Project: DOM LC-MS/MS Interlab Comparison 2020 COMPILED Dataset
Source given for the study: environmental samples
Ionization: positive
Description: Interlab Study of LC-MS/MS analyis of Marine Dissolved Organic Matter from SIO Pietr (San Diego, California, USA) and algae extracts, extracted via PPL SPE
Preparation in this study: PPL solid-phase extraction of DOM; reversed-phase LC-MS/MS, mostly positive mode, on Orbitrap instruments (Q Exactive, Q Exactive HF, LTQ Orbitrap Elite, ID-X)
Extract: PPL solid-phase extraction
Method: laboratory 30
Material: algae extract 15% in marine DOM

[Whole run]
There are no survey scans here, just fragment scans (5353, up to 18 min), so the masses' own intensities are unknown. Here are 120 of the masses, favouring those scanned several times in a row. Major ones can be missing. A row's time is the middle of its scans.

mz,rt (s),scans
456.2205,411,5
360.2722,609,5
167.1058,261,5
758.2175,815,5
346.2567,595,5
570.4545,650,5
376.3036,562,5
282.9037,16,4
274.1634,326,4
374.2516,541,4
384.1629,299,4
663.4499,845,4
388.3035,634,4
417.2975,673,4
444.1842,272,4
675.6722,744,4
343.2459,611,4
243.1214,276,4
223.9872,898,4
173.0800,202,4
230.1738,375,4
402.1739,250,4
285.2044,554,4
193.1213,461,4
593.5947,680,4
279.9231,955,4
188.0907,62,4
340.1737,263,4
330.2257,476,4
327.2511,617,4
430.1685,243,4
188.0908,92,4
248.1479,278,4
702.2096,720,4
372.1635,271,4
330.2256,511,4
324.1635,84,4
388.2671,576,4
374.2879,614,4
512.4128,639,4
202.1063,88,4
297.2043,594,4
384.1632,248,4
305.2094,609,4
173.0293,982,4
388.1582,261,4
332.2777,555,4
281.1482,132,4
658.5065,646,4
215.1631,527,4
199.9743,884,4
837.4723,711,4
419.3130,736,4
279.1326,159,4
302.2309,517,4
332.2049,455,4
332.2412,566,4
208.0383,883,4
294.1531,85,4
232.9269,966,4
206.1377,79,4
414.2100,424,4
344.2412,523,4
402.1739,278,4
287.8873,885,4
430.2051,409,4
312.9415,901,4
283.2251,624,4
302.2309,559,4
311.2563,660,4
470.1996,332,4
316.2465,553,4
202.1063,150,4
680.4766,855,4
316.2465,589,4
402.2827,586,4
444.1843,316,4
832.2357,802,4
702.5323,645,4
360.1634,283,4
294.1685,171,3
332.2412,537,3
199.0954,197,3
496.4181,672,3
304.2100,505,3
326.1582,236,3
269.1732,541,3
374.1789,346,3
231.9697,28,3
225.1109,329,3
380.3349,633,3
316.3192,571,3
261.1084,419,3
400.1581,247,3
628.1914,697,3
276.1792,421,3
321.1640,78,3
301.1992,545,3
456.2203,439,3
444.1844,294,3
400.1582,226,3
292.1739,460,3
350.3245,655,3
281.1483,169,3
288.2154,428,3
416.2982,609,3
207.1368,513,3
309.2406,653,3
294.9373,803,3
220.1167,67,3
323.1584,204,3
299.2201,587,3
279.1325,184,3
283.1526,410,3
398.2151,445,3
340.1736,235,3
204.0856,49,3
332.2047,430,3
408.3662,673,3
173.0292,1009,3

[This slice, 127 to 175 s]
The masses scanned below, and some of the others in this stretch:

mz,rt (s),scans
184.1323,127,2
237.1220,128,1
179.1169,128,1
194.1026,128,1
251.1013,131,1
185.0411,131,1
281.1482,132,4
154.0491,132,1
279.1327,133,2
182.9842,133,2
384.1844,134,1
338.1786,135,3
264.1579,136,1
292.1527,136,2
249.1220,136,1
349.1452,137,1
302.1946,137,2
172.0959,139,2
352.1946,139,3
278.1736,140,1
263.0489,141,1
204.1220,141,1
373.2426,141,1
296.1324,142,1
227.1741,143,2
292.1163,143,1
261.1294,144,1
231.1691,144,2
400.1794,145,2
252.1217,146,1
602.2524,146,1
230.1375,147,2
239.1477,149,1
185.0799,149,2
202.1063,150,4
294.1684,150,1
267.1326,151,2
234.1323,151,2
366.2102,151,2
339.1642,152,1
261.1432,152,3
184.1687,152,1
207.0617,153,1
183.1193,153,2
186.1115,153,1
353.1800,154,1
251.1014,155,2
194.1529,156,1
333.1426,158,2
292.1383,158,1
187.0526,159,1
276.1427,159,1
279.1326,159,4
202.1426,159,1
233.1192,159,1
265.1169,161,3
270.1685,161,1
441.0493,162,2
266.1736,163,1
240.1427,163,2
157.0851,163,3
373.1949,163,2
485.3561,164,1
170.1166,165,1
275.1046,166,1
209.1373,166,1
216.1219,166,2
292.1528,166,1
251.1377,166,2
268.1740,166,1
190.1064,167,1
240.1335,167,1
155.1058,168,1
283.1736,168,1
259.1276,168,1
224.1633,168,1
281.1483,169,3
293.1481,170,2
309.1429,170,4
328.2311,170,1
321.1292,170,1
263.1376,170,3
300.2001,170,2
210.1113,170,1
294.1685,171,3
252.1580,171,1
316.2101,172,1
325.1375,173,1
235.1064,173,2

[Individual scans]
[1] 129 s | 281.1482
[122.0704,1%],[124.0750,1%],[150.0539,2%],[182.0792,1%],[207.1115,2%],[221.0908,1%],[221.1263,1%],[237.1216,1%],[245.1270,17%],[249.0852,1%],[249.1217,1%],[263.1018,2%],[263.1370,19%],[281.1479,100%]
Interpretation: The ion is C14H21N2O4+. (p = 0.99).
Peak formulas, by exact mass: m/z 124.0750 C7H10NO+ | m/z 150.0539 C8H8NO2+ | m/z 182.0792 C9H12NO3+ (C5H9NO lost) | m/z 207.1115 C11H15N2O2+ (C3H6O2 lost) | m/z 221.1263 C12H17N2O2+ (C2H4O2 lost) | m/z 237.1216 C12H17N2O3+ (C2H4O lost) | m/z 245.1270 C14H17N2O2+ (2 H2O lost) | m/z 249.1217 C13H17N2O3+ (CH4O lost) | m/z 263.1370 C14H19N2O3+ (H2O lost) | m/z 281.1479 C14H21N2O4+ precursor
Chance of each structure for C14H20N2O4 [M+H]+: NCCCC(NC(Cc1ccccc1)C(=O)O)C(=O)O (16%) | 2,5-bis(propylamino)terephthalic acid, CCCNc1cc(C(=O)O)c(NCCC)cc1C(=O)O (9%) | something else (75%)

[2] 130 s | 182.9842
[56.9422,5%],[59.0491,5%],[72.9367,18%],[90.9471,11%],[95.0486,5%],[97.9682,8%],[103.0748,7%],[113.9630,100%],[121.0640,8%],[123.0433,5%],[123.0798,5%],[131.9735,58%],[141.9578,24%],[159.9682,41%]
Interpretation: Likely inorganic or metal-containing ion. (p = 0.80)

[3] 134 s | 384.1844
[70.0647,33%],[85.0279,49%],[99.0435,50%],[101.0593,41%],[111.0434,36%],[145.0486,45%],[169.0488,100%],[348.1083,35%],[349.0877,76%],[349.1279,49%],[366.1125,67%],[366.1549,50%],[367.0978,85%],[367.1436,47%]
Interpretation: Best ion formula, uncertain: C15H30NO10+. This ion alone may not settle the call.

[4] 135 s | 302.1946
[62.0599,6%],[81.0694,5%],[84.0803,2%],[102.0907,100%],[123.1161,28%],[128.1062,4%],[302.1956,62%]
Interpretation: [M+H]+ of C15H27NO5; best candidate, uncertain: CC1(C)CC(OC(=O)CCC(=O)O)CC(C)(C)N1CCO. (p = 0.66).
Peak formulas, by exact mass: m/z 62.0599 C2H8NO+ | m/z 81.0694 C6H9+ | m/z 102.0907 C5H12NO+ | m/z 123.1161 C9H15+ | m/z 302.1956 C15H28NO5+ precursor
Chance of each structure for C15H27NO5 [M+H]+: CC1(C)CC(OC(=O)CCC(=O)O)CC(C)(C)N1CCO (66%) | CC1(C)CC(O)CC(C)(C)N1CCOC(=O)CCC(=O)O (5%) | CCON1C(C)(C)CC(OC(=O)CCC(=O)O)CC1(C)C (4%) | CC(O)N1C(C)(C)CC(OC(=O)CCC(=O)O)CC1(C)C (3%) | something else (22%)

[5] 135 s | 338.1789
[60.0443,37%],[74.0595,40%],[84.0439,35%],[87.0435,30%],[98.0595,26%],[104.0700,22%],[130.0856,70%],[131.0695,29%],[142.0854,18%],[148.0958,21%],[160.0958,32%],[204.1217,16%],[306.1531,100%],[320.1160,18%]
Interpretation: C14H28NO8+; most likely C14H27NO8 as [M+H]+. No structure assigned. (p = 0.80).
Peak formulas, by exact mass: m/z 60.0443 C2H6NO+ | m/z 74.0595 C3H8NO+ | m/z 84.0439 C4H6NO+ | m/z 87.0435 C4H7O2+ | m/z 98.0595 C5H8NO+ | m/z 104.0700 C4H10NO2+ | m/z 130.0856 C6H12NO2+ | m/z 131.0695 C6H11O3+ | m/z 142.0854 C7H12NO2+ | m/z 148.0958 C6H14NO3+ | m/z 160.0958 C7H14NO3+ | m/z 204.1217 C9H18NO4+ | m/z 306.1531 C13H24NO7+ (CH4O lost)

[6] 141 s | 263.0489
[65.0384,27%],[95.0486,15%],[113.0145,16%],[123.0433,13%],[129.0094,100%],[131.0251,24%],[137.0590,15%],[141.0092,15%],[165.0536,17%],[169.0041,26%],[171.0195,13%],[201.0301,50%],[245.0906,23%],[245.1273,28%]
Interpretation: Low-mass fragments fit 137.0590 C8H9O2+, 123.0433 C7H7O2+, 95.0486 C6H7O+, 65.0384 C5H5+. Candidate ion formulas, none certain: C11H16ClO3S+, score 0.08.

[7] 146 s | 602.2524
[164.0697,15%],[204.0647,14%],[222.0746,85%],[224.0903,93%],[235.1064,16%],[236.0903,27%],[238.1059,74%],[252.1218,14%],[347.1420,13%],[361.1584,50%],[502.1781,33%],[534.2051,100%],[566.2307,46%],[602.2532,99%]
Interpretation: Losses from the precursor: 2 H2O to 566.2307. Candidate ion formulas, none certain: C26H40N3O13+, score 0.34.

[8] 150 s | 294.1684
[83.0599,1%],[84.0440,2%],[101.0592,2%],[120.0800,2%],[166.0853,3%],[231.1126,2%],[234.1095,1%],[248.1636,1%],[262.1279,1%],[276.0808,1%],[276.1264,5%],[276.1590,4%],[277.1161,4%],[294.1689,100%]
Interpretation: The ion is C16H24NO4+. A better scan would help confirm this. (p = 0.92).
Peak formulas, by exact mass: m/z 84.0440 C4H6NO+ | m/z 101.0592 C5H9O2+ | m/z 120.0800 C8H10N+ | m/z 166.0853 C9H12NO2+ | m/z 248.1636 C15H22NO2+ (CH2O2 lost) | m/z 294.1689 C16H24NO4+ precursor

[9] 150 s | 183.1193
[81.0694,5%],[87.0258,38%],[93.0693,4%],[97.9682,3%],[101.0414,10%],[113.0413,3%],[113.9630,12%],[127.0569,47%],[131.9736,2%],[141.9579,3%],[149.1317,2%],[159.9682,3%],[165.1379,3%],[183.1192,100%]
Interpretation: Best ion formula, uncertain: C11H19S+. (p = 0.76).
Peak formulas, by exact mass: m/z 81.0694 C6H9+ | m/z 87.0258 C4H7S+ (C7H12 lost) | m/z 93.0693 C7H9+ (C4H10S lost) | m/z 101.0414 C5H9S+ (C6H10 lost) | m/z 113.0413 C6H9S+ (C5H10 lost) | m/z 127.0569 C7H11S+ (C4H8 lost) | m/z 149.1317 C11H17+ (H2S lost) | m/z 183.1192 C11H19S+ precursor

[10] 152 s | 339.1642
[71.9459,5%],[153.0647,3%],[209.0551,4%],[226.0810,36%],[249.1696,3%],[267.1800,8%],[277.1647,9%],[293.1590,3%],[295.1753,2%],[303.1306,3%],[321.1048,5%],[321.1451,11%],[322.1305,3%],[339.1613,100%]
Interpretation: Low-mass fragments fit 153.0647 C7H9N2O2+.

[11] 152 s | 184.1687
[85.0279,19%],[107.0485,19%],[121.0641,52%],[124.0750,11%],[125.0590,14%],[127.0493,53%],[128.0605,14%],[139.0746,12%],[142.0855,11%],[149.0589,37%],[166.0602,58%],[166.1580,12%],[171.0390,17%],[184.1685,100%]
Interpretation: Best ion formula, uncertain: C11H22NO+. The call may need more than this one scan. Much of the strong signal is not assigned to this ion.

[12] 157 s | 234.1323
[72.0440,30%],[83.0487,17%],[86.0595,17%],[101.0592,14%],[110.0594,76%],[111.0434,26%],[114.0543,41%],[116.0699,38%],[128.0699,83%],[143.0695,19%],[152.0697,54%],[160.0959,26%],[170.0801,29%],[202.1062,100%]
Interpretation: [M+H]+ of C10H19NO5; a weak lead is N-(4-hydroxy-5,6-dimethoxy-2-methyloxan-3-yl)acetamide, COC1OC(C)C(NC(C)=O)C(O)C1OC or something close to it. (p = 0.51). Likely class: Organooxygen compounds.
Peak formulas, by exact mass: m/z 72.0440 C3H6NO+ | m/z 83.0487 C5H7O+ | m/z 86.0595 C4H8NO+ | m/z 101.0592 C5H9O2+ | m/z 110.0594 C6H8NO+ | m/z 111.0434 C6H7O2+ | m/z 114.0543 C5H8NO2+ | m/z 116.0699 C5H10NO2+ | m/z 128.0699 C6H10NO2+ | m/z 143.0695 C7H11O3+ (C3H9NO2 lost) | m/z 152.0697 C8H10NO2+ | m/z 160.0959 C7H14NO3+ (C3H6O2 lost) | m/z 170.0801 C8H12NO3+ | m/z 202.1062 C9H16NO4+ (CH4O lost)

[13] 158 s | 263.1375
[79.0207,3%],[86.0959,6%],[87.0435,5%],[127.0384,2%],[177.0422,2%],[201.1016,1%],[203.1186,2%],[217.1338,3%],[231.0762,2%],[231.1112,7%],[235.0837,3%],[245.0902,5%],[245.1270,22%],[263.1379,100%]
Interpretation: C14H19N2O3+; most likely C14H18N2O3 as [M+H]+. No structure assigned. (p = 0.77).
Peak formulas, by exact mass: m/z 86.0959 C5H12N+ | m/z 87.0435 C4H7O2+ | m/z 127.0384 C6H7O3+ | m/z 201.1016 C12H13N2O+ (C2H6O2 lost) | m/z 231.1112 C13H15N2O2+ (CH4O lost) | m/z 245.1270 C14H17N2O2+ (H2O lost) | m/z 263.1379 C14H19N2O3+ precursor

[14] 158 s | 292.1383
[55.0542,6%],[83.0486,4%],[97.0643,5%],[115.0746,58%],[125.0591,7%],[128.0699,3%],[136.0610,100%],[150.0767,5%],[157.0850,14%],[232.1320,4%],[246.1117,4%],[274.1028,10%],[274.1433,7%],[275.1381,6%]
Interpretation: Low-mass fragments fit 157.0850 C8H13O3+, 136.0610 C5H6N5+, 125.0591 C7H9O2+, 115.0746 C6H11O2+, 97.0643 C6H9O+, 55.0542 C4H7+. Commonly read as 136.0610 (protonated adenine), though other structures fit.

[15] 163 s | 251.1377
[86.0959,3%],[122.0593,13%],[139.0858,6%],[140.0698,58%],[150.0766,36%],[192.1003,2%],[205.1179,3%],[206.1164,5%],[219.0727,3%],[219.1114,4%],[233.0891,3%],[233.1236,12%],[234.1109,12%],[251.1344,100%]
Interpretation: Losses from the precursor: NH3 to 234.1109. Low-mass fragments fit 140.0698 C7H10NO2+, 139.0858 C7H11N2O+, 122.0593 C7H8NO+, 86.0959 C5H12N+.

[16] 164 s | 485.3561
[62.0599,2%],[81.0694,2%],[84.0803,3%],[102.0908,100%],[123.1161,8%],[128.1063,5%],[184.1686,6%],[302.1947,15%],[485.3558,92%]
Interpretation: [M+H]+ of C26H48N2O6, probably CC1(C)CC(OC(=O)CCC(=O)OC2CC(C)(C)N(CCO)C(C)(C)C2)CC(C)(C)N1CCO. (p = 0.72). Likely class: Piperidines.
Peak formulas, by exact mass: m/z 102.0908 C5H12NO+ | m/z 123.1161 C9H15+ | m/z 128.1063 C7H14NO+ | m/z 184.1686 C11H22NO+ | m/z 302.1947 C15H28NO5+ | m/z 485.3558 C26H49N2O6+ precursor
Chance of each structure for C26H48N2O6 [M+H]+: CC1(C)CC(OC(=O)CCC(=O)OC2CC(C)(C)N(CCO)C(C)(C)C2)CC(C)(C)N1CCO (72%) | CCON1C(C)(C)CC(OC(=O)CCC(=O)OC2CC(C)(C)N(OCC)C(C)(C)C2)CC1(C)C (4%) | something else (24%)

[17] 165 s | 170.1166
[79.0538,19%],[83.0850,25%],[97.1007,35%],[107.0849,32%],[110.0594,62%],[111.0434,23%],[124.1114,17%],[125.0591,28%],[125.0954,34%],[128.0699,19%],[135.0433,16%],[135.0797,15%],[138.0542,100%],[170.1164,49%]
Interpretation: The ion is C9H16NO2+. (p = 0.99).
Peak formulas, by exact mass: m/z 79.0538 C6H7+ (C3H9NO2 lost) | m/z 83.0850 C6H11+ (C3H5NO2 lost) | m/z 97.1007 C7H13+ (C2H3NO2 lost) | m/z 107.0849 C8H11+ (CH5NO2 lost) | m/z 110.0594 C6H8NO+ (C3H8O lost) | m/z 111.0434 C6H7O2+ (C3H9N lost) | m/z 124.1114 C8H14N+ (CH2O2 lost) | m/z 125.0591 C7H9O2+ (C2H7N lost) | m/z 125.0954 C8H13O+ (CH3NO lost) | m/z 128.0699 C6H10NO2+ (C3H6 lost) | m/z 135.0797 C9H11O+ (H2O + NH3 lost) | m/z 170.1164 C9H16NO2+ precursor

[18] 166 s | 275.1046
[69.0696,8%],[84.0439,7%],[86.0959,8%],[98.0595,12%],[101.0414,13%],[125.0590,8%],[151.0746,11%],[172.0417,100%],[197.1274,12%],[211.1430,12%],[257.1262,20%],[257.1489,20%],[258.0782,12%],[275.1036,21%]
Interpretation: Best ion formula, uncertain: C11H19N2O4S+. (p = 0.75).
Peak formulas, by exact mass: m/z 69.0696 C5H9+ | m/z 84.0439 C4H6NO+ | m/z 86.0959 C5H12N+ | m/z 98.0595 C5H8NO+ | m/z 101.0414 C5H9S+ | m/z 125.0590 C7H9O2+ | m/z 151.0746 C9H11O2+ | m/z 172.0417 C7H10NO2S+ | m/z 197.1274 C10H17N2O2+ (CH2O2S lost) | m/z 211.1430 C11H19N2O2+ (O2S lost) | m/z 258.0782 C11H16NO4S+ (NH3 lost) | m/z 275.1036 C11H19N2O4S+ precursor

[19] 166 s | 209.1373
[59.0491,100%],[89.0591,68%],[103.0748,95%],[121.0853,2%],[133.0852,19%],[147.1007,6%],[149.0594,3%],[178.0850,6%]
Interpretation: [M+H]+ of C9H20O5, probably COCCOCCOCCOCCO. (p = 0.82). Likely class: Organooxygen compounds.
Peak formulas, by exact mass: m/z 59.0491 C3H7O+ | m/z 89.0591 C4H9O2+ | m/z 103.0748 C5H11O2+ | m/z 133.0852 C6H13O3+ (C3H8O2 lost) | m/z 147.1007 C7H15O3+ (C2H6O2 lost)
Chance of each structure for C9H20O5 [M+H]+: COCCOCCOCCOCCO (82%) | something else (18%)

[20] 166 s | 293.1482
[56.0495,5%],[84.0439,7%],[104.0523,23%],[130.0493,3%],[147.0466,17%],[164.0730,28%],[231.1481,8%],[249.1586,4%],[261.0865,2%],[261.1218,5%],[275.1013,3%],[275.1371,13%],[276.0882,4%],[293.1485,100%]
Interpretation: Best ion formula, uncertain: C15H21N2O4+.

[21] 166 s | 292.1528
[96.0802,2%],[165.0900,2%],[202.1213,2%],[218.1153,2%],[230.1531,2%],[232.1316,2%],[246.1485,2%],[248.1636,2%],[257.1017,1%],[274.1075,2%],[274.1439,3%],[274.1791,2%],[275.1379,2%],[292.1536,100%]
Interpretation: Best ion formula, uncertain: C16H22NO4+. (p = 0.89).
Peak formulas, by exact mass: m/z 96.0802 C6H10N+ | m/z 165.0900 C10H13O2+ | m/z 202.1213 C13H16NO+ (C3H6O3 lost) | m/z 218.1153 C13H16NO2+ (C3H6O2 lost) | m/z 230.1531 C15H20NO+ (CH2O3 lost) | m/z 232.1316 C14H18NO2+ (C2H4O2 lost) | m/z 248.1636 C15H22NO2+ (CO2 lost) | m/z 292.1536 C16H22NO4+ precursor

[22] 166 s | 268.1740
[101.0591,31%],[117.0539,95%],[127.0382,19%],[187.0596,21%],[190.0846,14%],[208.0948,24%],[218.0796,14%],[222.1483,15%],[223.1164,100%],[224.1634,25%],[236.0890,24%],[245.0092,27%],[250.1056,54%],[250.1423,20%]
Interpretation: Best ion formula, uncertain: C11H26NO6+. The call may need more than this one scan.

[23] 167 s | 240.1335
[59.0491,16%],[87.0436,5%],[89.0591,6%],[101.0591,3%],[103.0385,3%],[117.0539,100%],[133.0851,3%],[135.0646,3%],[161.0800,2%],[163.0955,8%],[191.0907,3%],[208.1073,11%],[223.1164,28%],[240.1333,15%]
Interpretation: Losses from the precursor: CH4O to 208.1073. Low-mass fragments fit 163.0955 C7H15O4+, 117.0539 C5H9O3+, 89.0591 C4H9O2+, 59.0491 C3H7O+. Candidate ion formulas, none certain: C11H18N3O3+, score 0.11.

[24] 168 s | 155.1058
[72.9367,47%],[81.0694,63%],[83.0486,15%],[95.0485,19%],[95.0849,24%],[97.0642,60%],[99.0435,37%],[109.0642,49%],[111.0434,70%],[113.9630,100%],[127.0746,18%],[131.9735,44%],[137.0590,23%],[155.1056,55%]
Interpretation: Losses from the precursor: C2H4 to 127.0746, C2H6O to 109.0642, C4H8 to 99.0435, C2H4O2 to 95.0849. Low-mass fragments fit 127.0746 C7H11O2+, 111.0434 C6H7O2+, 109.0642 C7H9O+, 99.0435 C5H7O2+, 97.0642 C6H9O+, 95.0849 C7H11+, 95.0485 C6H7O+, 83.0486 C5H7O+, 81.0694 C6H9+.

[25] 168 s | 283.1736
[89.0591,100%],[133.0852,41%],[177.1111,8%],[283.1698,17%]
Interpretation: Neutral formula C12H26O7 ([M+H]+); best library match Hexaethylene glycol, SMILES OCCOCCOCCOCCOCCOCCO. Belongs to Organic oxygen compounds > Organooxygen compounds.
Peak formulas, by exact mass: m/z 89.0591 C4H9O2+ | m/z 133.0852 C6H13O3+ | m/z 177.1111 C8H17O4+

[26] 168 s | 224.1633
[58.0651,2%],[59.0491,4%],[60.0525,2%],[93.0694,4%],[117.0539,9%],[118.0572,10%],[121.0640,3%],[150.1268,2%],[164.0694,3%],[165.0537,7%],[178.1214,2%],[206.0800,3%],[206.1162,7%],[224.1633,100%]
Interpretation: Best ion formula, uncertain: C13H22NO2+. A better scan would help confirm this.

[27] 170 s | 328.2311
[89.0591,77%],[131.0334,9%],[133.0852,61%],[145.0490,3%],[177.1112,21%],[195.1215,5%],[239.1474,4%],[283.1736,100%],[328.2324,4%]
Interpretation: [M+NH4]+ of C14H30O7; best candidate, uncertain: CCOCCOCCOCCOCCOCCOCCO. (p = 0.63). Likely class: Organooxygen compounds.
Peak formulas, by exact mass: m/z 89.0591 C4H9O2+ | m/z 131.0334 C5H7O4+ | m/z 133.0852 C6H13O3+ | m/z 177.1112 C8H17O4+ | m/z 195.1215 C8H19O5+ | m/z 239.1474 C10H23O6+ (C4H11NO lost) | m/z 283.1736 C12H27O7+ (C2H7N lost) | m/z 328.2324 C14H34NO7+ precursor
Chance of each structure for C14H30O7 [M+NH4]+: CCOCCOCCOCCOCCOCCOCCO (63%) | something else (37%)

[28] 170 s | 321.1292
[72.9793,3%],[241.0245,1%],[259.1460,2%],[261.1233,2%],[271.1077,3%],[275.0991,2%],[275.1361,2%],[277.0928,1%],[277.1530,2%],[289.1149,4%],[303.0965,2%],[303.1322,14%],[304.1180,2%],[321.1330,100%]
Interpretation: Appears at about the same time as scan 25, and the two masses fit one molecule, C12H26O7, as [M+H]+ there and [M+K]+ here. Going by this scan only: No annotation.

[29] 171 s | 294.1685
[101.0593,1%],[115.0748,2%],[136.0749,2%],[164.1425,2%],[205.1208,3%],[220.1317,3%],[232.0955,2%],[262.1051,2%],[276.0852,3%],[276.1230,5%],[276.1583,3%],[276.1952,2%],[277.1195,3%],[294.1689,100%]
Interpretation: Best ion formula, uncertain: C16H24NO4+. (p = 0.81).
Peak formulas, by exact mass: m/z 101.0593 C5H9O2+ | m/z 115.0748 C6H11O2+ | m/z 136.0749 C8H10NO+ | m/z 164.1425 C11H18N+ | m/z 205.1208 C13H17O2+ (C3H7NO2 lost) | m/z 220.1317 C13H18NO2+ (C3H6O2 lost) | m/z 232.0955 C13H14NO3+ | m/z 276.1583 C16H22NO3+ (H2O lost) | m/z 294.1689 C16H24NO4+ precursor

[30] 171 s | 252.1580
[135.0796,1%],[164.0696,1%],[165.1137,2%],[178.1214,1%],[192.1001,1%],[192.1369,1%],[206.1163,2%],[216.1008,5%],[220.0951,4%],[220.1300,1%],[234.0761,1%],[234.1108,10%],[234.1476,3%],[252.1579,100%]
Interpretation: Best ion formula, uncertain: C14H22NO3+.

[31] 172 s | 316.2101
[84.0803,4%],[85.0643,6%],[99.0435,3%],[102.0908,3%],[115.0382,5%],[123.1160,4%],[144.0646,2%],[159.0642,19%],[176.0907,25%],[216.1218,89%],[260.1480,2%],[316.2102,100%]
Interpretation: [M+H]+ of C16H29NO5; best candidate, uncertain: COC(=O)CCC(=O)OCCN1C(C)(C)CC(O)CC1(C)C. (p = 0.66).
Peak formulas, by exact mass: m/z 84.0803 C5H10N+ | m/z 85.0643 C5H9O+ | m/z 115.0382 C5H7O3+ | m/z 123.1160 C9H15+ | m/z 159.0642 C7H11O4+ | m/z 176.0907 C7H14NO4+ | m/z 216.1218 C10H18NO4+ | m/z 316.2102 C16H30NO5+ precursor
Chance of each structure for C16H29NO5 [M+H]+: COC(=O)CCC(=O)OCCN1C(C)(C)CC(O)CC1(C)C (66%) | C=C(CC(=O)OC)OOCCN1C(C)(C)CC(O)CC1(C)C (6%) | COC(=O)CCC(=O)OCCN1C(C)(C)CCC(O)C1(C)C (3%) | something else (25%)

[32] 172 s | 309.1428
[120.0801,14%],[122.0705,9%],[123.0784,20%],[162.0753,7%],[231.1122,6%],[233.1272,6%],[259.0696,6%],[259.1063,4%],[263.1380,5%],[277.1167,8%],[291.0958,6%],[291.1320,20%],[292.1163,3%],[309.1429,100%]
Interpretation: C15H21N2O5+; most likely C15H20N2O5 as [M+H]+. No structure assigned. (p = 0.87).
Peak formulas, by exact mass: m/z 120.0801 C8H10N+ | m/z 162.0753 C6H12NO4+ | m/z 231.1122 C13H15N2O2+ (C2H6O3 lost) | m/z 233.1272 C13H17N2O2+ (C2H4O3 lost) | m/z 259.1063 C14H15N2O3+ | m/z 263.1380 C14H19N2O3+ (CH2O2 lost) | m/z 277.1167 C14H17N2O4+ (CH4O lost) | m/z 291.1320 C15H19N2O4+ (H2O lost) | m/z 292.1163 C15H18NO5+ (NH3 lost) | m/z 309.1429 C15H21N2O5+ precursor

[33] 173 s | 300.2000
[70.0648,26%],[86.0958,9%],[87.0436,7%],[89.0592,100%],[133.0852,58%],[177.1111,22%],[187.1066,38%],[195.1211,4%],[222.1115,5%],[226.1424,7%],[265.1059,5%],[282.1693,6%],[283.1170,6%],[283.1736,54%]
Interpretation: Elutes with scan 25, and together they fit one molecule, C12H26O7, as [M+H]+ there and [M+NH4]+ here. That would make the ion C12H30NO7+.
Peak formulas, by exact mass: m/z 87.0436 C4H7O2+ | m/z 89.0592 C4H9O2+ | m/z 133.0852 C6H13O3+ | m/z 195.1211 C8H19O5+ | m/z 283.1736 C12H27O7+ (NH3 lost)

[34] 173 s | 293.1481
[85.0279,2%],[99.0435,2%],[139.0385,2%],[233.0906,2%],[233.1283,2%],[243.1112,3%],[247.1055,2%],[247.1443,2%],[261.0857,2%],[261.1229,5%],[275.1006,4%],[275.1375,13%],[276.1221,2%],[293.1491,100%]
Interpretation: C15H21N2O4+; most likely C15H20N2O4 as [M+H]+. No structure assigned. A better scan would help confirm this. (p = 0.77).
Peak formulas, by exact mass: m/z 85.0279 C4H5O2+ | m/z 99.0435 C5H7O2+ | m/z 139.0385 C7H7O3+ | m/z 233.0906 C12H13N2O3+ (C3H8O lost) | m/z 243.1112 C14H15N2O2+ | m/z 247.1055 C13H15N2O3+ (C2H6O lost) | m/z 275.1375 C15H19N2O3+ (H2O lost) | m/z 276.1221 C15H18NO4+ (NH3 lost) | m/z 293.1491 C15H21N2O4+ precursor
Chance of each structure for C15H20N2O4 [M+H]+: Epiderstatin, CC1CC(C)C(O)=NC1=CC(=O)CC1CC(=O)N=C(O)C1 (27%) | Bripiodionen, CC(C)C1OC(=C2C(=O)C(CC(N)=O)N=C2O)C=CC1C (21%) | CC1CC(C)C(O)=C(C(=N)CC2CC(=O)NC(=O)C2)C1=O (6%) | something else (46%)

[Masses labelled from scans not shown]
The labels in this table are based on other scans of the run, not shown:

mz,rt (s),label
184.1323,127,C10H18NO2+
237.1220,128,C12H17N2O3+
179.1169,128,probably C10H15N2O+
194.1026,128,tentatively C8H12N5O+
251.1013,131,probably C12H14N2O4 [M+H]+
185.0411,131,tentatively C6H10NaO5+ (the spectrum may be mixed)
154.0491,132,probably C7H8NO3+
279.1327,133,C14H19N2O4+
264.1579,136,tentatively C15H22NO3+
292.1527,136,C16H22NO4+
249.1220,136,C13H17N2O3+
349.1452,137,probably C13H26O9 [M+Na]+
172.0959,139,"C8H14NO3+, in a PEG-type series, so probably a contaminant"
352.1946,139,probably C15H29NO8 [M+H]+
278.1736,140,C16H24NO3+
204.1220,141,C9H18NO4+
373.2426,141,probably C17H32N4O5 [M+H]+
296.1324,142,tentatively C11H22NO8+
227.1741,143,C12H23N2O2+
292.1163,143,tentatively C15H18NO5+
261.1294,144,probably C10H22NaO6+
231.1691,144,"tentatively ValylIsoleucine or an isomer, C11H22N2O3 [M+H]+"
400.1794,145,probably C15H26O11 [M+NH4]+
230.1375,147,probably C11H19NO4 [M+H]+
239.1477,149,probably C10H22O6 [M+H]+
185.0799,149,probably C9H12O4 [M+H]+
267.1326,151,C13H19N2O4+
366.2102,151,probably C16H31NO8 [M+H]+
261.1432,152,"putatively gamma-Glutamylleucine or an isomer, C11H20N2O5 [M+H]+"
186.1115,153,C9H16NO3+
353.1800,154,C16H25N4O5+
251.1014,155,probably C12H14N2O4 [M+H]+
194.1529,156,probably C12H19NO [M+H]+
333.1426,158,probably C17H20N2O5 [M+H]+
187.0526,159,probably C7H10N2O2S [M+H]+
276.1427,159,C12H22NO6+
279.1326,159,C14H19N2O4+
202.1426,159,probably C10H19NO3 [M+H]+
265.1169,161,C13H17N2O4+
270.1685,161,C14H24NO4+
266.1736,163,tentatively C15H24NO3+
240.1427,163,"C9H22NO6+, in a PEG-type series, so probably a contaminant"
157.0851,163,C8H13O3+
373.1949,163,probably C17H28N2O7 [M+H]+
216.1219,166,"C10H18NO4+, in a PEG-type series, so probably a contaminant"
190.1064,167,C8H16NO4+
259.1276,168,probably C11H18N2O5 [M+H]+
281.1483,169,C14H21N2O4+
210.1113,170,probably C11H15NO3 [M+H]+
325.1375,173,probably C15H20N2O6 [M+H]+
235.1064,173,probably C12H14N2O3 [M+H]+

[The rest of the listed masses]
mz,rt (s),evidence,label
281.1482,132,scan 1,C14H21N2O4+
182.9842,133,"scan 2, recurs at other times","probably an inorganic or metal-containing ion (perhaps background, or a peak's tail)"
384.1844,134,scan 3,tentatively C15H30NO10+
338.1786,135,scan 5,probably C14H27NO8 [M+H]+
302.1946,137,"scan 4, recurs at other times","tentatively CC1(C)CC(OC(=O)CCC(=O)O)CC(C)(C)N1CCO, C15H27NO5 [M+H]+, usually a lab contaminant (perhaps background, or a peak's tail)"
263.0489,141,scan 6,unlabelled
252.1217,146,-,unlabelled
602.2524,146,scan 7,unlabelled
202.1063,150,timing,probably [M+NH4]+ of the molecule that gives 185.0799 (C9H12O4)
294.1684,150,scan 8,probably C16H24NO4+
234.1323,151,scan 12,"tentatively N-(4-hydroxy-5,6-dimethoxy-2-methyloxan-3-yl)acetamide or an isomer, C10H19NO5 [M+H]+"
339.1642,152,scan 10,unlabelled
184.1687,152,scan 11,tentatively C11H22NO+ (the spectrum may be mixed)
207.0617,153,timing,probably [M+Na]+ of the molecule that gives 185.0799 (C9H12O4)
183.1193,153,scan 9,tentatively C11H19S+
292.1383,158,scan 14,unlabelled
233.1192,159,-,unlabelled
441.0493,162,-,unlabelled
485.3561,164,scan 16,"likely CC1(C)CC(OC(=O)CCC(=O)OC2CC(C)(C)N(CCO)C(C)(C)C2)CC(C)(C)N1CCO, C26H48N2O6 [M+H]+, usually a lab contaminant"
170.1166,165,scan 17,C9H16NO2+
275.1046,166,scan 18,tentatively C11H19N2O4S+
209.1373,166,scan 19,"likely COCCOCCOCCOCCO, C9H20O5 [M+H]+, usually a lab contaminant"
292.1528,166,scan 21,tentatively C16H22NO4+
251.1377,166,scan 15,unlabelled
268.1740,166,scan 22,tentatively C11H26NO6+
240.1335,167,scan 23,unlabelled
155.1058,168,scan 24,unlabelled
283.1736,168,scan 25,"putatively Hexaethylene glycol, C12H26O7 [M+H]+, usually a lab contaminant"
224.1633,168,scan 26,tentatively C13H22NO2+
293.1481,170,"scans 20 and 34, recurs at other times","probably C15H20N2O4 [M+H]+ (perhaps background, or a peak's tail)"
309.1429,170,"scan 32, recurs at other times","probably C15H20N2O5 [M+H]+ (perhaps background, or a peak's tail)"
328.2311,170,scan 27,"tentatively CCOCCOCCOCCOCCOCCOCCO, C14H30O7 [M+NH4]+, usually a lab contaminant"
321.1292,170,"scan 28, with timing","probably [M+K]+ of the molecule that gives 283.1736 (putatively Hexaethylene glycol), usually a lab contaminant"
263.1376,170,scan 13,probably C14H18N2O3 [M+H]+
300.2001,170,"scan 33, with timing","probably [M+NH4]+ of the molecule that gives 283.1736 (putatively Hexaethylene glycol), usually a lab contaminant"
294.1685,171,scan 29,tentatively C16H24NO4+
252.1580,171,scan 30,tentatively C14H22NO3+
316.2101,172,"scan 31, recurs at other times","tentatively COC(=O)CCC(=O)OCCN1C(C)(C)CC(O)CC1(C)C, C16H29NO5 [M+H]+, usually a lab contaminant (perhaps background, or a peak's tail)"

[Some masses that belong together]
- At 149 s, 3 masses probably come from one molecule, C9H12O4: 185.0799 [M+H]+, 207.0617 [M+Na]+ and 202.1063 [M+NH4]+.
- At 168 s, 3 masses probably come from one molecule, putatively Hexaethylene glycol (C12H26O7), usually a lab contaminant: 283.1736 [M+H]+, 300.2001 [M+NH4]+ and 321.1292 [M+K]+.